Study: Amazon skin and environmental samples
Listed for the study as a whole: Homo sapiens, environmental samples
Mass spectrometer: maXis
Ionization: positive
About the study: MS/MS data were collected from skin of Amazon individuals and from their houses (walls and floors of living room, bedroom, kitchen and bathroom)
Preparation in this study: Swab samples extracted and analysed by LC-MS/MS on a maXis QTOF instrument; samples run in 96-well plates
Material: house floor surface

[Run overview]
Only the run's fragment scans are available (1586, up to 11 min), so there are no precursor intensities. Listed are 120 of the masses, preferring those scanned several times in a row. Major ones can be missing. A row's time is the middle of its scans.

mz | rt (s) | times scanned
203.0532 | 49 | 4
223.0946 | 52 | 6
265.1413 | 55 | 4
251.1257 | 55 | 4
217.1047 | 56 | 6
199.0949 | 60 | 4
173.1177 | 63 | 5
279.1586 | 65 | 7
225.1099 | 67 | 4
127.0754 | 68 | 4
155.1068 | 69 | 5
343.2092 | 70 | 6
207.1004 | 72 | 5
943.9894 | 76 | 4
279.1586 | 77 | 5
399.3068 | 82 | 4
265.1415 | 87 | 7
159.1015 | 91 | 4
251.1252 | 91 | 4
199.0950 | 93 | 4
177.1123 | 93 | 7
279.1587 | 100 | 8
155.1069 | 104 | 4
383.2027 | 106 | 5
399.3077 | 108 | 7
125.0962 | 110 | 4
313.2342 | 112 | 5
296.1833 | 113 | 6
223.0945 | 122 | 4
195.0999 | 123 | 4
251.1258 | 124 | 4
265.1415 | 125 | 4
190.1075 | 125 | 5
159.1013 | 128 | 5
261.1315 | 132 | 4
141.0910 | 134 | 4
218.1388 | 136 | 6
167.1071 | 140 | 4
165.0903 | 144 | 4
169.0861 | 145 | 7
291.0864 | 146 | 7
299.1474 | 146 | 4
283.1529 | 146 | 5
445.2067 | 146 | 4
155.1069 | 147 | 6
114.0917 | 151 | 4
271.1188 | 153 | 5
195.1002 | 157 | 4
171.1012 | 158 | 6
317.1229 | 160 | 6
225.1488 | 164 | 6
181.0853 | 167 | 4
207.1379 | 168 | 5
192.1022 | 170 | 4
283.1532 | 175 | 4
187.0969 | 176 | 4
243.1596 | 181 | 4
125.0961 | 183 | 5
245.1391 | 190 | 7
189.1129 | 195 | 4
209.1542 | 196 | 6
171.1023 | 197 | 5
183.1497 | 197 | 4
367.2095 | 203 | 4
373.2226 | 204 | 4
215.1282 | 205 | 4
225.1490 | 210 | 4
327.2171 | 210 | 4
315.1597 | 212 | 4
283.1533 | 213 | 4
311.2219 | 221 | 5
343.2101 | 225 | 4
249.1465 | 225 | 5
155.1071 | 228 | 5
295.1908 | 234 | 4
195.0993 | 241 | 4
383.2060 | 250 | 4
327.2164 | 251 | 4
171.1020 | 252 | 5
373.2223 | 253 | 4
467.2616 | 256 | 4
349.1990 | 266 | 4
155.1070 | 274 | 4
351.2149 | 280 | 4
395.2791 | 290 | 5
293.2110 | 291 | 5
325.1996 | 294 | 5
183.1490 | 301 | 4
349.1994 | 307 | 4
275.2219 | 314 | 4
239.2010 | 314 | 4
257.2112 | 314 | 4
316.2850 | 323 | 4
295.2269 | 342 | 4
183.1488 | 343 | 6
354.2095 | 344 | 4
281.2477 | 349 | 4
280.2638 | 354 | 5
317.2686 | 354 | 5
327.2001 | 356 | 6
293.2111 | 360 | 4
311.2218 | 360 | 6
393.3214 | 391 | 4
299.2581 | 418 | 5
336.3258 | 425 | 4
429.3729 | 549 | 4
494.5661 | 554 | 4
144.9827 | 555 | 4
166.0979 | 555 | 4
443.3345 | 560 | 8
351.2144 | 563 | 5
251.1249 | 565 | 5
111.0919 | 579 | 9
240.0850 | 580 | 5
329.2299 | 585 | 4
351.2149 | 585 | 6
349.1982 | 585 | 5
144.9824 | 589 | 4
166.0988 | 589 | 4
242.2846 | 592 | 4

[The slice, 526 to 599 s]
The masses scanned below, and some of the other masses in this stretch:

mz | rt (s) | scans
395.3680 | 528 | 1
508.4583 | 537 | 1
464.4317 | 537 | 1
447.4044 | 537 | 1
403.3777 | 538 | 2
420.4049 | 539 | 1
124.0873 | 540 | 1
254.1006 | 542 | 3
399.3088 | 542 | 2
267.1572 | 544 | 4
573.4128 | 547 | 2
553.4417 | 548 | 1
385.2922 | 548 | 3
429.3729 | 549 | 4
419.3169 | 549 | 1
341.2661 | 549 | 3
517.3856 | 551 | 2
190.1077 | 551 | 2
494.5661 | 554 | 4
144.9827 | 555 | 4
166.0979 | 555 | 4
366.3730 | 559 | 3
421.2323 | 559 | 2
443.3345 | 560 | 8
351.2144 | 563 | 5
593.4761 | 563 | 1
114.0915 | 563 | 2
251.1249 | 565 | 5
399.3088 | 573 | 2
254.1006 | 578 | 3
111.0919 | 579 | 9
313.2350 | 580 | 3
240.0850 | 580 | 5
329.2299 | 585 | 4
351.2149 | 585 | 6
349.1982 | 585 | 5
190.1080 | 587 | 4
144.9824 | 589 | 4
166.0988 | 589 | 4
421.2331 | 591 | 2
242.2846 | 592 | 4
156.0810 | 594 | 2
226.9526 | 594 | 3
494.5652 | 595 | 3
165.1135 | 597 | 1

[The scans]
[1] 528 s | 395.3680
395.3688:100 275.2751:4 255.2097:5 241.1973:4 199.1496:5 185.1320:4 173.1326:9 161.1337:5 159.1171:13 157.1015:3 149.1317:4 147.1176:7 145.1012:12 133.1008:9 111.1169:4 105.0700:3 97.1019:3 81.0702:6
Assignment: Best ion formula, uncertain: C29H47+. Confidence 0.88. Likely class: Steroids and steroid derivatives.
Possible structures (probability):
- 0.19 Ikshusterol, CCC(CCC(C)C1CCC2C3C(O)C=C4CC(O)CCC4(C)C3CCC12C)C(C)C as [M+H-2H2O]+
- 0.04 Stigmast-4-ene-3,6-diol, CCC(CCC(C)C1CCC2C3CC(O)C4=CC(O)CCC4(C)C3CCC12C)C(C)C as [M+H-2H2O]+
- 0.04 CCC(CCC(C)C1CCC2C3C=CC4=CC=CCC4(C)C3CCC12C)C(C)C as [M+H]+
- 0.73 none of these
Assigned peaks:
- 81.0702 C6H9+
- 97.1019 C7H13+
- 105.0700 C8H9+
- 111.1169 C8H15+
- 133.1008 C10H13+
- 145.1012 C11H13+
- 147.1176 C11H15+
- 149.1317 C11H17+
- 157.1015 C12H13+
- 159.1171 C12H15+
- 173.1326 C13H17+
- 185.1320 C14H17+
- 255.2097 C19H27+
- 275.2751 C20H35+
- 395.3688 precursor

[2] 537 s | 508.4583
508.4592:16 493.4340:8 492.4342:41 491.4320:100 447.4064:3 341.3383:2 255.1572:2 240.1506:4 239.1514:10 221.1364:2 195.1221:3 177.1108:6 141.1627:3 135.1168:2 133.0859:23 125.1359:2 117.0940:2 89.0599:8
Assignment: Ion C28H62NO6+, likely [M+NH4]+ of C28H58O6; structure open. Confidence 0.97. Likely class: Organooxygen compounds.
Possible structures for C28H58O6 [M+NH4]+ (probability):
- 0.44 2-[2-[2-[2-(2-octadecoxyethoxy)ethoxy]ethoxy]ethoxy]ethanol, CCCCCCCCCCCCCCCCCCOCCOCCOCCOCCOCCO
- 0.56 none of these
Assigned peaks:
- 491.4320 C28H59O6+
- 508.4592 precursor

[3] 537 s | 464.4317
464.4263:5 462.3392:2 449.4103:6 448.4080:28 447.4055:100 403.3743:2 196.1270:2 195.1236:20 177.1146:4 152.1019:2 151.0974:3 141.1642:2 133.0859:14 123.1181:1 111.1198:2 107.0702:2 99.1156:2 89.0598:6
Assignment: [M+NH4]+ of C26H54O5; a weak lead is 2-[2-[2-(2-octadecoxyethoxy)ethoxy]ethoxy]ethanol, CCCCCCCCCCCCCCCCCCOCCOCCOCCOCCO or something close to it. Confidence 0.56. Likely class: Organooxygen compounds.
Assigned peaks:
- 195.1236 C8H19O5+
- 447.4055 C26H55O5+
- 464.4263 precursor

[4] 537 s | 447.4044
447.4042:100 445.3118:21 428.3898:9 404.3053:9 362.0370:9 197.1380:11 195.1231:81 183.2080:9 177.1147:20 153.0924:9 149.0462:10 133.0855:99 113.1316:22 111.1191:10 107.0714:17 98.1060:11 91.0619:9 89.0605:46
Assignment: Elutes with scan 3, and together they fit one molecule, C26H54O5, as [M+NH4]+ there and [M+H]+ here. The ion is then C26H55O5+.
Possible structures for C26H54O5 [M+H]+ (probability):
- 0.24 2-[2-[2-(2-octadecoxyethoxy)ethoxy]ethoxy]ethanol, CCCCCCCCCCCCCCCCCCOCCOCCOCCOCCO
- 0.76 none of these
Assigned peaks:
- 113.1316 C8H17+
- 195.1231 C8H19O5+
- 447.4042 precursor

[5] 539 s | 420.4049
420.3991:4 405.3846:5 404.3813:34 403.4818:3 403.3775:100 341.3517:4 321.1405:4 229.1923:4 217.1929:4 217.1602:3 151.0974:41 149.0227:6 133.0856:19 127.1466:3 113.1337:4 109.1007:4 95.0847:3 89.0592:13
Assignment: Ion C24H54NO4+, likely [M+NH4]+ of C24H50O4; structure open. Confidence 0.95.
Possible structures for C24H50O4 [M+NH4]+ (probability):
- 0.50 2-[2-(2-octadecoxyethoxy)ethoxy]ethanol, CCCCCCCCCCCCCCCCCCOCCOCCOCCO
- 0.03 CC(C)CCCCCCCCCCCCCCCOCCOCCOCCO (in silico)
- 0.47 none of these
Assigned peaks:
- 151.0974 C6H15O4+
- 403.3775 C24H51O4+

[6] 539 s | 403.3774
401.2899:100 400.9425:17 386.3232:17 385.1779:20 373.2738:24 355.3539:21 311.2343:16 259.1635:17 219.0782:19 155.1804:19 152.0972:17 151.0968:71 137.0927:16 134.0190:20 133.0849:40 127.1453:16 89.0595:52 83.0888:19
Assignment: Appears at about the same time as scan 5, and together they fit one molecule, C24H50O4, as [M+NH4]+ there and [M+H]+ here. From this scan alone: Low-mass fragments fit 155.1804 C11H23+, 89.0595 C4H9O2+.

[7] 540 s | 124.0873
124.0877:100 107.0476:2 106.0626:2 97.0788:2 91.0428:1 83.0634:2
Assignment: Ion formula C6H10N3+; adduct and structure open. A better scan would help confirm this.

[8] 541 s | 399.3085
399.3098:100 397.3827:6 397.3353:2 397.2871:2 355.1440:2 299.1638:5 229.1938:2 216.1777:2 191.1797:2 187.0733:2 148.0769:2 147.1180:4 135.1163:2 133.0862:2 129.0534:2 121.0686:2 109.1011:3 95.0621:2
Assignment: Low-mass fragments fit 135.1163 C10H15+, 133.0862 C6H13O3+, 109.1011 C8H13+.

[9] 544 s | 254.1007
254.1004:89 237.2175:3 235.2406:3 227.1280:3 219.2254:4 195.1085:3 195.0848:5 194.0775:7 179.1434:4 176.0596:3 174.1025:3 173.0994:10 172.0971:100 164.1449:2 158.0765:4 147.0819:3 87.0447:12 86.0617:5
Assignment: Ion C10H17NNaO5+, likely [M+Na]+ of C10H17NO5; structure open. Confidence 0.91. Likely class: Carboxylic acids and derivatives. Another ion of the same compound would help confirm this.
Assigned peaks:
- 87.0447 C4H7O2+
- 172.0971 C8H14NO3+
- 194.0775 C8H13NNaO3+
- 254.1004 precursor

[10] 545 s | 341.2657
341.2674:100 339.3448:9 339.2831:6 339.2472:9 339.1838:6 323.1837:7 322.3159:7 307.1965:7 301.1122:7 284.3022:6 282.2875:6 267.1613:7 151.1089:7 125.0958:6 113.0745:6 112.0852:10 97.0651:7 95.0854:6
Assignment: Low-mass fragments fit 97.0651 C6H9O+, 95.0854 C7H11+.

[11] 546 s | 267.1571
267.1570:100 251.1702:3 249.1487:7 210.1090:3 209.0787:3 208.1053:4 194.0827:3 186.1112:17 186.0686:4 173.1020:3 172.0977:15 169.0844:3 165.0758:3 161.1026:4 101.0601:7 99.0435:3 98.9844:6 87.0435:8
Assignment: Best ion formula, uncertain: C13H24NaO4+. The call may need more than this one scan.

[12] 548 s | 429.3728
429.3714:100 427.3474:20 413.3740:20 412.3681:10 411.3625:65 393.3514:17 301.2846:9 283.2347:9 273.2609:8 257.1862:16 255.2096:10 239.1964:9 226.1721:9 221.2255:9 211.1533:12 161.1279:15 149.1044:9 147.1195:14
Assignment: Ion formula C29H49O2+; adduct and structure open.

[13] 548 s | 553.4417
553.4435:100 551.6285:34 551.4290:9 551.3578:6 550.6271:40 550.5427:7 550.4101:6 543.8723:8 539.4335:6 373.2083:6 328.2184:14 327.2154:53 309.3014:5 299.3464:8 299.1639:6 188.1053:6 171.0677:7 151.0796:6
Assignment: No annotation.

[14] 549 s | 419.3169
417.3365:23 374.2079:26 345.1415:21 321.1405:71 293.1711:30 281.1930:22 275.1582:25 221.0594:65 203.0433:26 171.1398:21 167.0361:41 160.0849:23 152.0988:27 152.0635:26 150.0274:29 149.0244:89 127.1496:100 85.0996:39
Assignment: Ion formula C26H43O4+; adduct and structure open. Some main peaks are unassigned, so the spectrum may be mixed.

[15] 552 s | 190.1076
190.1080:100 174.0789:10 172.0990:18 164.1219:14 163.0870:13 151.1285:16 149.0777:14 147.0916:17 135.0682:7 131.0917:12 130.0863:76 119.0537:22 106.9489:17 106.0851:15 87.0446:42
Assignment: Ion formula C8H16NO4+; adduct and structure open.

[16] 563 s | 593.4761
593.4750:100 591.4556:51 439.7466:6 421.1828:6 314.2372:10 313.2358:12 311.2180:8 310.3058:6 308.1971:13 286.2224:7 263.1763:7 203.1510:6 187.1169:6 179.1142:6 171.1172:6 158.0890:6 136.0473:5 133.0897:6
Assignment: Low-mass fragments fit 171.1172 C13H15+.

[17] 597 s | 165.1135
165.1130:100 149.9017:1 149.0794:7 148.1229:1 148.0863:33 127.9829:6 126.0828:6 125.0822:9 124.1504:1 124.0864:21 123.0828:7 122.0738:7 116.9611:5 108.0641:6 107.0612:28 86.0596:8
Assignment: Ion formula C8H13N4+; adduct and structure open. Confidence 1.00.
Assigned peaks:
- 107.0612 C6H7N2+
- 124.0864 C6H10N3+
- 125.0822 C5H9N4+
- 148.0863 C8H10N3+
- 165.1130 precursor

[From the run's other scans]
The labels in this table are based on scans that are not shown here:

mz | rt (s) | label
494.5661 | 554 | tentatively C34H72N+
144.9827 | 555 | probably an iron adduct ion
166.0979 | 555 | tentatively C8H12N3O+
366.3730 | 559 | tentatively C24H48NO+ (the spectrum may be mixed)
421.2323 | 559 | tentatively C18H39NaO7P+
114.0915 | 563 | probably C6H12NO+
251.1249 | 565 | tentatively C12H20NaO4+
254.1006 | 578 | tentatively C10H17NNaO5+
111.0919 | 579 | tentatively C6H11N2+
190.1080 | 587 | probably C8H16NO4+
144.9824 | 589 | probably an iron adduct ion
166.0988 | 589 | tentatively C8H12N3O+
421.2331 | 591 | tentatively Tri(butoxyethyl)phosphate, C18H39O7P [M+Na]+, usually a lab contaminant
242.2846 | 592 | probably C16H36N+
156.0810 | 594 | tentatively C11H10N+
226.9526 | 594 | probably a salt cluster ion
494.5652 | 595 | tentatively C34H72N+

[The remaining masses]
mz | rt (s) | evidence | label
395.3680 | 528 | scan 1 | tentatively C29H47+
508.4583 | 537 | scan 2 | probably C28H58O6 [M+NH4]+
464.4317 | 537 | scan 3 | tentatively 2-[2-[2-(2-octadecoxyethoxy)ethoxy]ethoxy]ethanol or an isomer, C26H54O5 [M+NH4]+, usually a lab contaminant
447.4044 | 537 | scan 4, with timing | probably [M+H]+ of the molecule that gives 464.4317 (C26H54O5), usually a lab contaminant
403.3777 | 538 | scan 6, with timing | probably [M+H]+ of the molecule that gives 420.4049 (C24H50O4)
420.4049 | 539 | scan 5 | probably C24H50O4 [M+NH4]+
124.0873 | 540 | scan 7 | probably C6H10N3+
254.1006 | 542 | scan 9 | probably C10H17NO5 [M+Na]+
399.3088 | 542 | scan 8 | unknown
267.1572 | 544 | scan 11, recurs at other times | tentatively C13H24NaO4+ (perhaps background, or a peak's tail)
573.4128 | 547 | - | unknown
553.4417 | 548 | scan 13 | unknown
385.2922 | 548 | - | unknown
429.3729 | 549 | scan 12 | probably C29H49O2+
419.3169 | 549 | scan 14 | probably C26H43O4+ (the spectrum may be mixed)
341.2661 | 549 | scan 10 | unknown
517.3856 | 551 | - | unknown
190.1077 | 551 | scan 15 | probably C8H16NO4+
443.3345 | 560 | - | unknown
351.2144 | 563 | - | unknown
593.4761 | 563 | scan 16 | unknown
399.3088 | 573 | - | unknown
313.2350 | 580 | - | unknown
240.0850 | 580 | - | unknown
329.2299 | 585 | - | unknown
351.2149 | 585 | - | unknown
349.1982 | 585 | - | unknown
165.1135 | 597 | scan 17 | C8H13N4+

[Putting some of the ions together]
- At 537 s, 2 masses probably come from one molecule, tentatively 2-[2-[2-(2-octadecoxyethoxy)ethoxy]ethoxy]ethanol or an isomer (C26H54O5), usually a lab contaminant: 464.4317 [M+NH4]+ and 447.4044 [M+H]+.
- At 539 s, 2 masses probably come from one molecule, C24H50O4: 420.4049 [M+NH4]+ and 403.3777 [M+H]+.